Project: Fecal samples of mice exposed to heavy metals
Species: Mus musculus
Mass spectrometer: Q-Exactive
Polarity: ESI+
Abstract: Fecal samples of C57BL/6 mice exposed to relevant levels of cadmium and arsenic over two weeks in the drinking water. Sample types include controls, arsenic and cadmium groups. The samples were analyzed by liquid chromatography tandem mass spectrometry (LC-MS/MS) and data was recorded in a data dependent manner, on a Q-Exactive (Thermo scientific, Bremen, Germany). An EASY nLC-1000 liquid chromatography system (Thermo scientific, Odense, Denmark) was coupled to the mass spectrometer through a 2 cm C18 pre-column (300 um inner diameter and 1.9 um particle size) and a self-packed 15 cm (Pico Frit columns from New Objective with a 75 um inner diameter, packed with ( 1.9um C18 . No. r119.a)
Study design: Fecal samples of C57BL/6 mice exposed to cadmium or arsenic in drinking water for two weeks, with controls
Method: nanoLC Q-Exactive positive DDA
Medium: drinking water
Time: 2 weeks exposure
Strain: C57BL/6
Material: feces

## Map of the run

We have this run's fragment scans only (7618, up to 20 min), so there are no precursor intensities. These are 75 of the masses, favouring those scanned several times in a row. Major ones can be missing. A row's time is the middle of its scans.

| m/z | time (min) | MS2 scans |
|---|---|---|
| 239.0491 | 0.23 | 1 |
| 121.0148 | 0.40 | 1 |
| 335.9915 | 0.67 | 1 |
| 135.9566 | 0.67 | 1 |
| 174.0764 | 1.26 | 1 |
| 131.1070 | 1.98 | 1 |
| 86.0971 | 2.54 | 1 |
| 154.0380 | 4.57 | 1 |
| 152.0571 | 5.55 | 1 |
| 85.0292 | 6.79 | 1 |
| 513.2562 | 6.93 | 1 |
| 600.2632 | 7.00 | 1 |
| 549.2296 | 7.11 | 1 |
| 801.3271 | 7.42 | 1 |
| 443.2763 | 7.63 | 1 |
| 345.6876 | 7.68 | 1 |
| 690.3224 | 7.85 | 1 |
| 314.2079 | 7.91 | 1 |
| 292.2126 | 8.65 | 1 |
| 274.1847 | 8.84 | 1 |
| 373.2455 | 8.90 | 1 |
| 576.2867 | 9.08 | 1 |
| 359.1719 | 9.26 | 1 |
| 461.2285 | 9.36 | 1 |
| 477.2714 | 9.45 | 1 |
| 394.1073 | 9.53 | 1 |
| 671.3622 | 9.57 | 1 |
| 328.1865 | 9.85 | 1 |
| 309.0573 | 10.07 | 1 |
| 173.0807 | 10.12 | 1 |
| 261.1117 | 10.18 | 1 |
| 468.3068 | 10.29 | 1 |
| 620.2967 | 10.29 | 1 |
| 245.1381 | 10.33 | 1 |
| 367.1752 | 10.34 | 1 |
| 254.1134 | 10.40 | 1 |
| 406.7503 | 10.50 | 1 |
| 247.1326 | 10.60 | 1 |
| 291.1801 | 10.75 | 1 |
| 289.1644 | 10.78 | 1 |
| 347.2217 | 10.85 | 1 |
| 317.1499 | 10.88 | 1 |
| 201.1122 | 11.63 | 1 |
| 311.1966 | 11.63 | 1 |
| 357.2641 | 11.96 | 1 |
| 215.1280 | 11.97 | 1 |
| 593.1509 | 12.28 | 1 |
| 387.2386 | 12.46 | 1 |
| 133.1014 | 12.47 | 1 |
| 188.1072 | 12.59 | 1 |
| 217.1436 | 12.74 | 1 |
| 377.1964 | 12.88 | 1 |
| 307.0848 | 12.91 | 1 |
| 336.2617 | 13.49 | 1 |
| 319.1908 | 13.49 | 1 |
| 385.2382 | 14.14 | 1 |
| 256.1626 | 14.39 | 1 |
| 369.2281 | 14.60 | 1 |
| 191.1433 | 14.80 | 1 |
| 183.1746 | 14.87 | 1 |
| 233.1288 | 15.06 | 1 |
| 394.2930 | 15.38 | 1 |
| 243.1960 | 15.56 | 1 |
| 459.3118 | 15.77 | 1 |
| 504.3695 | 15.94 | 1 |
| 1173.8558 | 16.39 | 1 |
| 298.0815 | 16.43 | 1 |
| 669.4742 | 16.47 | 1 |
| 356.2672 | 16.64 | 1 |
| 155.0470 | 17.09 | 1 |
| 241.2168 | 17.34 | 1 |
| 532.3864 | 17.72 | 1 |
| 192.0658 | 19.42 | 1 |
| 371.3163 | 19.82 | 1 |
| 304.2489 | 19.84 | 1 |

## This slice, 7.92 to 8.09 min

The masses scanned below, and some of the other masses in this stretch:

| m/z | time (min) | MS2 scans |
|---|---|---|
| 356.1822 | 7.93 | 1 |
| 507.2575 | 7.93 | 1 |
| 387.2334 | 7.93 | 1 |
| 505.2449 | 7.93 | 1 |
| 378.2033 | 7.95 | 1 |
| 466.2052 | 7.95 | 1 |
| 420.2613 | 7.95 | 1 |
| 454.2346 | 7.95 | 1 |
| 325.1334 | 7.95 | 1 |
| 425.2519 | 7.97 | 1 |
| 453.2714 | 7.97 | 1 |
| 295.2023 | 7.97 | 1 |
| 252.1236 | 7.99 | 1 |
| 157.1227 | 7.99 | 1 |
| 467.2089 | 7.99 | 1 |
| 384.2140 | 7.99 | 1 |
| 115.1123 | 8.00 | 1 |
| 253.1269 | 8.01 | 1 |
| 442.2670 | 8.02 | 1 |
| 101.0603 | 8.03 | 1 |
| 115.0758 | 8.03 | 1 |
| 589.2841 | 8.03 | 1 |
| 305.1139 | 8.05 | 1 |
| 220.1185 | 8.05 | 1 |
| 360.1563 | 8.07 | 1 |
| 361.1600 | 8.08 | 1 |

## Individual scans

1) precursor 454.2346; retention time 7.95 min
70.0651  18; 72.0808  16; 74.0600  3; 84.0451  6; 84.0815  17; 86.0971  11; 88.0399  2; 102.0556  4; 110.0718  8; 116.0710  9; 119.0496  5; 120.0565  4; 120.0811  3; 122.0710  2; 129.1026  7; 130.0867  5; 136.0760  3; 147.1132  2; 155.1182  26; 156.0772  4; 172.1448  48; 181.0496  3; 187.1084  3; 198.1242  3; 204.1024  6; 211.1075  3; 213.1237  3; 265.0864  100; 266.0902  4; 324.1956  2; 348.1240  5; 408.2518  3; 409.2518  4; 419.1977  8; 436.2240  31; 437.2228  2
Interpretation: C25H32N3O5+ fits the precursor's mass; [M+H]+ of C25H31N3O5. Structure not assigned.
Peaks:
  70.0651 = C4H8N+
  72.0808 = C4H10N+
  84.0451 = C4H6NO+
  84.0815 = C5H10N+
  86.0971 = C5H12N+
  110.0718 = C5H8N3+
  116.0710 = C5H10NO2+
  119.0496 = C8H7O+
  120.0565 = C6H6N3+
  129.1026 = C6H13N2O+
  130.0867 = C6H12NO2+
  155.1182 = C8H15N2O+
  172.1448 = C8H18N3O+
  204.1024 = C12H14NO2+
  265.0864 = C17H13O3+ (loss of C8H19N3O2)
  419.1977 = C25H27N2O4+ (loss of H2O + NH3)
  436.2240 = C25H30N3O4+ (loss of H2O)

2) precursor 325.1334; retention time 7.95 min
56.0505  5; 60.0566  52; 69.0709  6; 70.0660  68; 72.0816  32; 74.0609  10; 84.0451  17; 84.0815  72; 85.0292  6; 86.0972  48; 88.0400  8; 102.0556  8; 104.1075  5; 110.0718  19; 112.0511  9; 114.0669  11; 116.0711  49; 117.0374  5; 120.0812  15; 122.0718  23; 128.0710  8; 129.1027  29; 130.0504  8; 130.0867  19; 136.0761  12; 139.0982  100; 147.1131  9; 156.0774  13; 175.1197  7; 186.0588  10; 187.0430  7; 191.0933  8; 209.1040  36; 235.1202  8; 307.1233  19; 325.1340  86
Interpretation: Mass differences fit H2O to 307.1233. By mass alone: 156.0774 C6H10N3O2+, 147.1131 C6H15N2O2+, 139.0982 C6H11N4+, 130.0504 C5H8NO3+, 122.0718 C6H8N3+, 120.0812 C8H10N+, 116.0711 C5H10NO2+, 112.0511 C4H6N3O+, 110.0718 C5H8N3+, 102.0556 C4H8NO2+, 88.0400 C3H6NO2+, 86.0972 C5H12N+, 85.0292 C4H5O2+, 84.0815 C5H10N+, 84.0451 C4H6NO+, 74.0609 C3H8NO+, 72.0816 C4H10N+, 70.0660 C4H8N+, 69.0709 C5H9+, 56.0505 C3H6N+. Possible markers: 110.0718 (histidine immonium), 86.0972 (leucine or isoleucine immonium), 84.0815 (lysine or pipecolate immonium). Formula candidates: C14H21N4O3S+ 0.50. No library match.

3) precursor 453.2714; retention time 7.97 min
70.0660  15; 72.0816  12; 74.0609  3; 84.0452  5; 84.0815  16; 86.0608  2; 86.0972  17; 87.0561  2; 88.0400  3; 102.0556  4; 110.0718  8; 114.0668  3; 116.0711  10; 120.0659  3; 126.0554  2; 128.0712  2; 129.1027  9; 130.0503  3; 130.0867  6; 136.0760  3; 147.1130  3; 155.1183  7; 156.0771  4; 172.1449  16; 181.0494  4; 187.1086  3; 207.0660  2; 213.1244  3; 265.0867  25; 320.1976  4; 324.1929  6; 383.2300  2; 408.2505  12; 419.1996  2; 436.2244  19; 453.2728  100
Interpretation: Mass differences fit CH3NO to 408.2505. By mass alone: 172.1449 C8H18N3O+, 156.0771 C6H10N3O2+, 147.1130 C6H15N2O2+, 130.0503 C5H8NO3+, 128.0712 C6H10NO2+, 120.0659 C4H10NO3+, 116.0711 C5H10NO2+, 114.0668 C4H8N3O+, 110.0718 C5H8N3+, 102.0556 C4H8NO2+, 88.0400 C3H6NO2+, 87.0561 C3H7N2O+, 86.0972 C5H12N+, 86.0608 C4H8NO+, 84.0815 C5H10N+, 84.0452 C4H6NO+, 74.0609 C3H8NO+, 72.0816 C4H10N+, 70.0660 C4H8N+. Possible markers: 110.0718 (histidine immonium), 84.0815 (lysine or pipecolate immonium), 84.0452 (glutamate or glutamine fragment). Formula: undetermined. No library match.

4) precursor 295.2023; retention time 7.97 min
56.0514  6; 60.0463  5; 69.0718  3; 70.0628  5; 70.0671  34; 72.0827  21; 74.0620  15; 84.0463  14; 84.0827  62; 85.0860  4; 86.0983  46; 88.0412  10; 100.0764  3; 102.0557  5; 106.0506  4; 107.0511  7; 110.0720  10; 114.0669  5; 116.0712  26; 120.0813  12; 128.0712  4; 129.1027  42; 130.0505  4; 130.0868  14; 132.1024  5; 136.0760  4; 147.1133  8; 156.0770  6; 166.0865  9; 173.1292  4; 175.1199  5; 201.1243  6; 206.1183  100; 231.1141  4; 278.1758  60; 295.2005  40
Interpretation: The ion is C16H27N2O3+. May be an in-source fragment. Estimated probability 0.98.
Peaks:
  102.0557 = C4H8NO2+ (loss of C12H19NO)
  116.0712 = C5H10NO2+ (loss of C11H17NO)
  120.0813 = C8H10N+ (loss of C8H17NO3)
  128.0712 = C6H10NO2+ (loss of C10H17NO)
  129.1027 = C6H13N2O+ (loss of C10H14O2)
  130.0505 = C5H8NO3+ (loss of C11H19N)
  130.0868 = C6H12NO2+ (loss of C10H15NO)
  132.1024 = C6H14NO2+ (loss of C10H13NO)
  136.0760 = C8H10NO+ (loss of C8H17NO2)
  147.1133 = C6H15N2O2+ (loss of C10H12O)
  166.0865 = C9H12NO2+ (loss of C7H15NO)
  201.1243 = C9H17N2O3+ (loss of C7H10)
  206.1183 = C12H16NO2+ (loss of C4H11NO)
  278.1758 = C16H24NO3+ (loss of NH3)
  295.2005 = precursor

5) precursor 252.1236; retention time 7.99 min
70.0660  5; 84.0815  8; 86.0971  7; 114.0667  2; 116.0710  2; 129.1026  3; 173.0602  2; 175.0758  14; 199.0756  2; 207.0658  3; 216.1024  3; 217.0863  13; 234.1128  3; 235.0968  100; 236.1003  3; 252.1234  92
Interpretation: The ion is C13H18NO4+. Estimated probability 1.00.
Peaks:
  70.0660 = C4H8N+ (loss of C9H10O4)
  84.0815 = C5H10N+ (loss of C8H8O4)
  86.0971 = C5H12N+ (loss of C8H6O4)
  175.0758 = C11H11O2+ (loss of C2H7NO2)
  217.0863 = C13H13O3+ (loss of H2O + NH3)
  235.0968 = C13H15O4+ (loss of NH3)
  252.1234 = precursor

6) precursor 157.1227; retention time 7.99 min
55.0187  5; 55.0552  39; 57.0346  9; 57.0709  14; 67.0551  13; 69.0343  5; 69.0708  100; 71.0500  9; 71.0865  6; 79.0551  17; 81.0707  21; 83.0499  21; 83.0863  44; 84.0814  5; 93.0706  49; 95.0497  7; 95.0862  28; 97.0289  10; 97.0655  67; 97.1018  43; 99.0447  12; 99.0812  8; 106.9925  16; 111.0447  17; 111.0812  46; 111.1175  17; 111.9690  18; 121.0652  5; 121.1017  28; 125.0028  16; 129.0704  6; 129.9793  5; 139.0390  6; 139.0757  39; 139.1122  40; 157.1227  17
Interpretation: Ion C9H17O2+, likely [M+H]+ of C9H16O2; structure open. Estimated probability 0.99.
Peaks:
  55.0187 = C3H3O+ (loss of C6H14O)
  55.0552 = C4H7+ (loss of C5H10O2)
  57.0346 = C3H5O+ (loss of C6H12O)
  57.0709 = C4H9+ (loss of C5H8O2)
  67.0551 = C5H7+ (loss of C4H10O2)
  69.0343 = C4H5O+ (loss of C5H12O)
  69.0708 = C5H9+ (loss of C4H8O2)
  71.0500 = C4H7O+ (loss of C5H10O)
  71.0865 = C5H11+ (loss of C4H6O2)
  79.0551 = C6H7+
  81.0707 = C6H9+ (loss of C3H8O2)
  83.0499 = C5H7O+ (loss of C4H10O)
  83.0863 = C6H11+ (loss of C3H6O2)
  93.0706 = C7H9+
  95.0497 = C6H7O+
  95.0862 = C7H11+ (loss of C2H6O2)
  97.0655 = C6H9O+ (loss of C3H8O)
  97.1018 = C7H13+ (loss of C2H4O2)
  99.0447 = C5H7O2+ (loss of C4H10)
  99.0812 = C6H11O+ (loss of C3H6O)
  111.0812 = C7H11O+ (loss of C2H6O)
  111.1175 = C8H15+ (loss of CH2O2)
  121.1017 = C9H13+ (loss of 2 H2O)
  139.1122 = C9H15O+ (loss of H2O)
  157.1227 = precursor

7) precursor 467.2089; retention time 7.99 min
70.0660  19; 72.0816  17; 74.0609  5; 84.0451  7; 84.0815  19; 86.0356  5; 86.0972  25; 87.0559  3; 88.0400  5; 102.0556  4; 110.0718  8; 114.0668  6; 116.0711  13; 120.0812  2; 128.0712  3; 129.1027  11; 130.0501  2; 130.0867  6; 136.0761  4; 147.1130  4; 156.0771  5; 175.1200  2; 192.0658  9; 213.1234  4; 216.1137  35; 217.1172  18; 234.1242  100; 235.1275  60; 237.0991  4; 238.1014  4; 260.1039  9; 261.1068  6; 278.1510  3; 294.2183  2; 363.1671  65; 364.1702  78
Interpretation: By mass alone: 156.0771 C6H10N3O2+, 116.0711 C5H10NO2+, 114.0668 C4H8N3O+, 110.0718 C5H8N3+, 86.0972 C5H12N+, 84.0815 C5H10N+, 84.0451 C4H6NO+, 72.0816 C4H10N+, 70.0660 C4H8N+. Possible markers: 86.0972 (leucine or isoleucine immonium), 84.0815 (lysine or pipecolate immonium), 70.0660 (proline immonium). Formula: undetermined. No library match.

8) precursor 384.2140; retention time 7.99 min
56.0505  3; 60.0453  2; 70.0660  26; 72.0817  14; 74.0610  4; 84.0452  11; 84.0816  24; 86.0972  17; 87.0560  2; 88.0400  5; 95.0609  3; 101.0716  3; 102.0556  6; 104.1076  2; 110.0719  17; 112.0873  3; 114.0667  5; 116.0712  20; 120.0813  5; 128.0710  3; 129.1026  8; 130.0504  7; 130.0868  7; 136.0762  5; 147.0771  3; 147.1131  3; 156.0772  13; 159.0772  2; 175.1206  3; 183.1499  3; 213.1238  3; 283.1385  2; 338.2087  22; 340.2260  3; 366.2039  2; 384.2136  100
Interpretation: Ion C18H30N3O6+, likely [M+H]+ of C18H29N3O6; structure open. Estimated probability 0.72.
Peaks:
  56.0505 = C3H6N+
  60.0453 = C2H6NO+
  70.0660 = C4H8N+
  72.0817 = C4H10N+
  74.0610 = C3H8NO+
  84.0452 = C4H6NO+
  84.0816 = C5H10N+
  86.0972 = C5H12N+
  87.0560 = C3H7N2O+
  88.0400 = C3H6NO2+
  95.0609 = C5H7N2+
  101.0716 = C4H9N2O+
  102.0556 = C4H8NO2+
  104.1076 = C5H14NO+
  110.0719 = C5H8N3+
  112.0873 = C5H10N3+
  114.0667 = C4H8N3O+
  116.0712 = C5H10NO2+
  120.0813 = C8H10N+
  128.0710 = C6H10NO2+
  129.1026 = C6H13N2O+
  130.0504 = C5H8NO3+
  130.0868 = C6H12NO2+
  136.0762 = C8H10NO+
  147.0771 = C5H11N2O3+
  147.1131 = C6H15N2O2+
  156.0772 = C6H10N3O2+
  159.0772 = C6H11N2O3+
  183.1499 = C10H19N2O+
  213.1238 = C10H17N2O3+ (loss of C8H13NO3)
  338.2087 = C17H28N3O4+ (loss of CH2O2)
  340.2260 = C17H30N3O4+ (loss of CO2)
  366.2039 = C18H28N3O5+ (loss of H2O)
  384.2136 = precursor
Structure candidates for C18H29N3O6 [M+H]+, most likely first:
  CCCNC(=O)C1OC1C(=O)NC(C(=O)N1CCCC1C(=O)O)C(C)CC, p=0.19
  something else, p=0.81

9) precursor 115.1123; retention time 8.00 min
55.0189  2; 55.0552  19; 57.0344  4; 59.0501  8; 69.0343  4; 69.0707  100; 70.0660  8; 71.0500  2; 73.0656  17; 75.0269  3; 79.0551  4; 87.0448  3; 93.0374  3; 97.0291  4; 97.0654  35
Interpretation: Ion C7H15O+, likely [M+H]+ of C7H14O; structure open. Estimated probability 0.94.
Peaks:
  55.0552 = C4H7+ (loss of C3H8O)
  59.0501 = C3H7O+ (loss of C4H8)
  69.0707 = C5H9+ (loss of C2H6O)
  73.0656 = C4H9O+ (loss of C3H6)

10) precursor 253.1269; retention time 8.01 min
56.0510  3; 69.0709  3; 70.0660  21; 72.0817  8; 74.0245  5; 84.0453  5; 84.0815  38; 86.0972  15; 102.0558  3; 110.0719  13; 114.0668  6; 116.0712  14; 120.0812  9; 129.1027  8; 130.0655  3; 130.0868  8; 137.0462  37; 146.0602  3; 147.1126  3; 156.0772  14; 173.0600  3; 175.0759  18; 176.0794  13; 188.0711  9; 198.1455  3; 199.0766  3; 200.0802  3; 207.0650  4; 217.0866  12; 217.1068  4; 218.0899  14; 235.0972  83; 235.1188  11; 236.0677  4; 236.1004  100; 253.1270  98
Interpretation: Best ion formula, uncertain: C13H18NO4+. What was isolated is the M+1 isotope of that ion.

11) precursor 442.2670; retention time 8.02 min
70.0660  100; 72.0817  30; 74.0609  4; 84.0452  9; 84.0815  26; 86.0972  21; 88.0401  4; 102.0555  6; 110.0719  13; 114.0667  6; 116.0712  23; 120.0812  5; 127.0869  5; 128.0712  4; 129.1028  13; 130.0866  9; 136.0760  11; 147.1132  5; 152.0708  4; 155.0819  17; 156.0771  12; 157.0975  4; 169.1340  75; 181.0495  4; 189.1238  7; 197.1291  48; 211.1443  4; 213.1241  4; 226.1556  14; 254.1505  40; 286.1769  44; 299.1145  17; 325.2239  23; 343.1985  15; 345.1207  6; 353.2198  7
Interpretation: Ion C20H36N5O6+, likely [M+H]+ of C20H35N5O6; structure open. Estimated probability 1.00. Likely class: Polypeptides.
Peaks:
  70.0660 = C4H8N+
  72.0817 = C4H10N+
  74.0609 = C3H8NO+
  84.0452 = C4H6NO+
  84.0815 = C5H10N+
  86.0972 = C5H12N+
  88.0401 = C3H6NO2+
  102.0555 = C4H8NO2+
  110.0719 = C5H8N3+
  114.0667 = C4H8N3O+
  116.0712 = C5H10NO2+
  120.0812 = C8H10N+
  127.0869 = C6H11N2O+
  128.0712 = C6H10NO2+
  129.1028 = C6H13N2O+
  130.0866 = C6H12NO2+
  136.0760 = C8H10NO+
  147.1132 = C6H15N2O2+
  155.0819 = C7H11N2O2+
  156.0771 = C6H10N3O2+
  169.1340 = C9H17N2O+
  181.0495 = C9H9O4+
  189.1238 = C8H17N2O3+
  197.1291 = C10H17N2O2+
  211.1443 = C11H19N2O2+
  213.1241 = C10H17N2O3+
  226.1556 = C11H20N3O2+
  254.1505 = C12H20N3O3+ (loss of C8H16N2O3)
  286.1769 = C13H24N3O4+ (loss of C7H12N2O2)
  325.2239 = C16H29N4O3+ (loss of C4H7NO3)
  343.1985 = C15H27N4O5+ (loss of C5H9NO)
  353.2198 = C17H29N4O4+ (loss of C3H7NO2)
Structure candidates for C20H35N5O6 [M+H]+, most likely first:
  CC(NC(=O)C(NC(=O)C1CCCN1C(=O)CNC(=O)C(N)C(C)C)C(C)C)C(=O)O (in silico), p=0.16
  something else, p=0.84

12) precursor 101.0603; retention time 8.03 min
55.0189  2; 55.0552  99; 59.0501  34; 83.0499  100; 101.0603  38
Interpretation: Ion C5H9O2+, likely [M+H]+ of C5H8O2; structure open. Estimated probability 0.96. Likely class: Lactones.
Peaks:
  55.0552 = C4H7+ (loss of CH2O2)
  59.0501 = C3H7O+ (loss of C2H2O)
  83.0499 = C5H7O+ (loss of H2O)
  101.0603 = precursor
Structure candidates for C5H8O2 [M+H]+, most likely first:
  5-valerolactone, O=C1CCCCO1, p=0.47
  pent-2-enoic acid, CCC=CC(=O)O, p=0.09
  4-ethyloxetan-2-one, CCC1CC(=O)O1, p=0.05
  something else, p=0.39

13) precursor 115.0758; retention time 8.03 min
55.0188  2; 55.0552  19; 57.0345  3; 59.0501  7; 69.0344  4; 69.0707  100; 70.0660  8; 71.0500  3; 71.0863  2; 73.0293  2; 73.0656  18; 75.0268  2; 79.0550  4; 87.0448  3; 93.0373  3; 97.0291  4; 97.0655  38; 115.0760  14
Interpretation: Ion C6H11O2+, likely [M+H]+ of C6H10O2; structure open. Estimated probability 0.99.
Peaks:
  55.0552 = C4H7+ (loss of C2H4O2)
  59.0501 = C3H7O+ (loss of C3H4O)
  69.0707 = C5H9+ (loss of CH2O2)
  73.0656 = C4H9O+ (loss of C2H2O)
  97.0655 = C6H9O+ (loss of H2O)
  115.0760 = precursor

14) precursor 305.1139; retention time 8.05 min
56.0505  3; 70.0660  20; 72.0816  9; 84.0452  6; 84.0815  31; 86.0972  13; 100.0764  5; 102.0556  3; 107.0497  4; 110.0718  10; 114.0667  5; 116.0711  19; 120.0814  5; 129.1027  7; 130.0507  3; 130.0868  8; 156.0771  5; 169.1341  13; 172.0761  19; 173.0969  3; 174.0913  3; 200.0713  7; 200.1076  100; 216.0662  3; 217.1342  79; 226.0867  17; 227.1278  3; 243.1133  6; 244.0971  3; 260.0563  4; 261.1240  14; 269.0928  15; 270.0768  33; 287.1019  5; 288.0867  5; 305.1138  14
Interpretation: Best ion formula, uncertain: C15H17N2O5+. Estimated probability 0.59.
Peaks:
  70.0660 = C4H8N+
  72.0816 = C4H10N+
  84.0452 = C4H6NO+
  84.0815 = C5H10N+
  86.0972 = C5H12N+
  100.0764 = C5H10NO+
  116.0711 = C5H10NO2+ (loss of C10H7NO3)
  120.0814 = C8H10N+ (loss of C7H7NO5)
  130.0868 = C6H12NO2+ (loss of C9H5NO3)
  172.0761 = C11H10NO+ (loss of C4H7NO4)
  200.0713 = C12H10NO2+ (loss of C3H7NO3)
  200.1076 = C13H14NO+ (loss of C2H3NO4)
  217.1342 = C13H17N2O+ (loss of C2O4)
  226.0867 = C14H12NO2+ (loss of CH5NO3)
  243.1133 = C14H15N2O2+ (loss of CH2O3)
  261.1240 = C14H17N2O3+ (loss of CO2)
  269.0928 = C15H13N2O3+ (loss of 2 H2O)
  270.0768 = C15H12NO4+ (loss of H2O + NH3)
  288.0867 = C15H14NO5+ (loss of NH3)
  305.1138 = precursor

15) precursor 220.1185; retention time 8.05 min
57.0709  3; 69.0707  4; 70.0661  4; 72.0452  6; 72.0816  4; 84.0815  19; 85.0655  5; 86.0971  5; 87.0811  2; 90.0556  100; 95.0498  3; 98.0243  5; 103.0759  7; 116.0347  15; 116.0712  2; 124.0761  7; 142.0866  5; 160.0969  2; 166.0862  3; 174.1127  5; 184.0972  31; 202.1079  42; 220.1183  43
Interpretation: [M+H]+ of pantothenic acid (C9H17NO5); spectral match. CC(C)(CO)C(O)C(=O)NCCC(=O)O.
Peaks:
  57.0709 = C4H9+ (loss of C5H9NO5)
  69.0707 = C5H9+ (loss of C4H9NO5)
  72.0452 = C3H6NO+ (loss of C6H12O4)
  85.0655 = C5H9O+ (loss of C4H9NO4)
  86.0971 = C5H12N+ (loss of C4H6O5)
  87.0811 = C5H11O+ (loss of C4H7NO4)
  90.0556 = C3H8NO2+ (loss of C6H10O3)
  95.0498 = C6H7O+
  98.0243 = C4H4NO2+
  103.0759 = C5H11O2+ (piece *C(O)C(C)(C)CO)
  116.0347 = C4H6NO3+ (piece *C(=O)NCCC(=O)O)
  124.0761 = C7H10NO+
  142.0866 = C7H12NO2+ (loss of C2H6O3)
  160.0969 = C7H14NO3+ (piece *CNC(=O)C(O)C(C)(C)CO)
  166.0862 = C9H12NO2+ (loss of 3 H2O)
  174.1127 = C8H16NO3+ (loss of CH2O2)
  184.0972 = C9H14NO3+ (loss of 2 H2O)
  202.1079 = C9H16NO4+ (loss of H2O)
  220.1183 = precursor

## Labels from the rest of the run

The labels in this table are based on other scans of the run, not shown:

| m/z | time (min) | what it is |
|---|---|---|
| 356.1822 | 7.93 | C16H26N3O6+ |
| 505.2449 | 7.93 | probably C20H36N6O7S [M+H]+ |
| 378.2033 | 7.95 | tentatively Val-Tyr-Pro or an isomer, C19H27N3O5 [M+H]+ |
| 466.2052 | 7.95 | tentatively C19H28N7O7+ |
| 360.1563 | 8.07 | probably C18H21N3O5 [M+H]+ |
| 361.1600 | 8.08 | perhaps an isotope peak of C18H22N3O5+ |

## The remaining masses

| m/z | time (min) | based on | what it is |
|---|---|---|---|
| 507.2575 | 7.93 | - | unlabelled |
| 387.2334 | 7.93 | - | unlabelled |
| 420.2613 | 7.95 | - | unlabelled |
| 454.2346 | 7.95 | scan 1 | probably C25H31N3O5 [M+H]+ |
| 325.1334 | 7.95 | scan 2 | unlabelled |
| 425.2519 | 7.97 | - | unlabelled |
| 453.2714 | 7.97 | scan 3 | unlabelled |
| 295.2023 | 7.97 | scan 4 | probably C16H27N2O3+ |
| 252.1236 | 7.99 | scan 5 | C13H18NO4+ |
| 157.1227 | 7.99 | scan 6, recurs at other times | probably C9H16O2 [M+H]+ (perhaps background, or a peak's tail) |
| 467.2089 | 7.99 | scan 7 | unlabelled |
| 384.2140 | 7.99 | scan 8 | probably C18H29N3O6 [M+H]+ |
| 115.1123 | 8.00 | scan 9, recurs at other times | probably C7H14O [M+H]+ (perhaps background, or a peak's tail) |
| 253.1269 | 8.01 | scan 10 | perhaps an isotope peak of C13H18NO4+ |
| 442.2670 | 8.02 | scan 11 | probably C20H35N5O6 [M+H]+ |
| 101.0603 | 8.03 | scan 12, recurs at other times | probably C5H8O2 [M+H]+ (perhaps background, or a peak's tail) |
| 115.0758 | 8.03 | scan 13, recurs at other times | probably C6H10O2 [M+H]+ (perhaps background, or a peak's tail) |
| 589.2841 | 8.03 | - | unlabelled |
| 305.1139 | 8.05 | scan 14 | tentatively C15H17N2O5+ |
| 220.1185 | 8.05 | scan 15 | putatively pantothenic acid, C9H17NO5 [M+H]+ |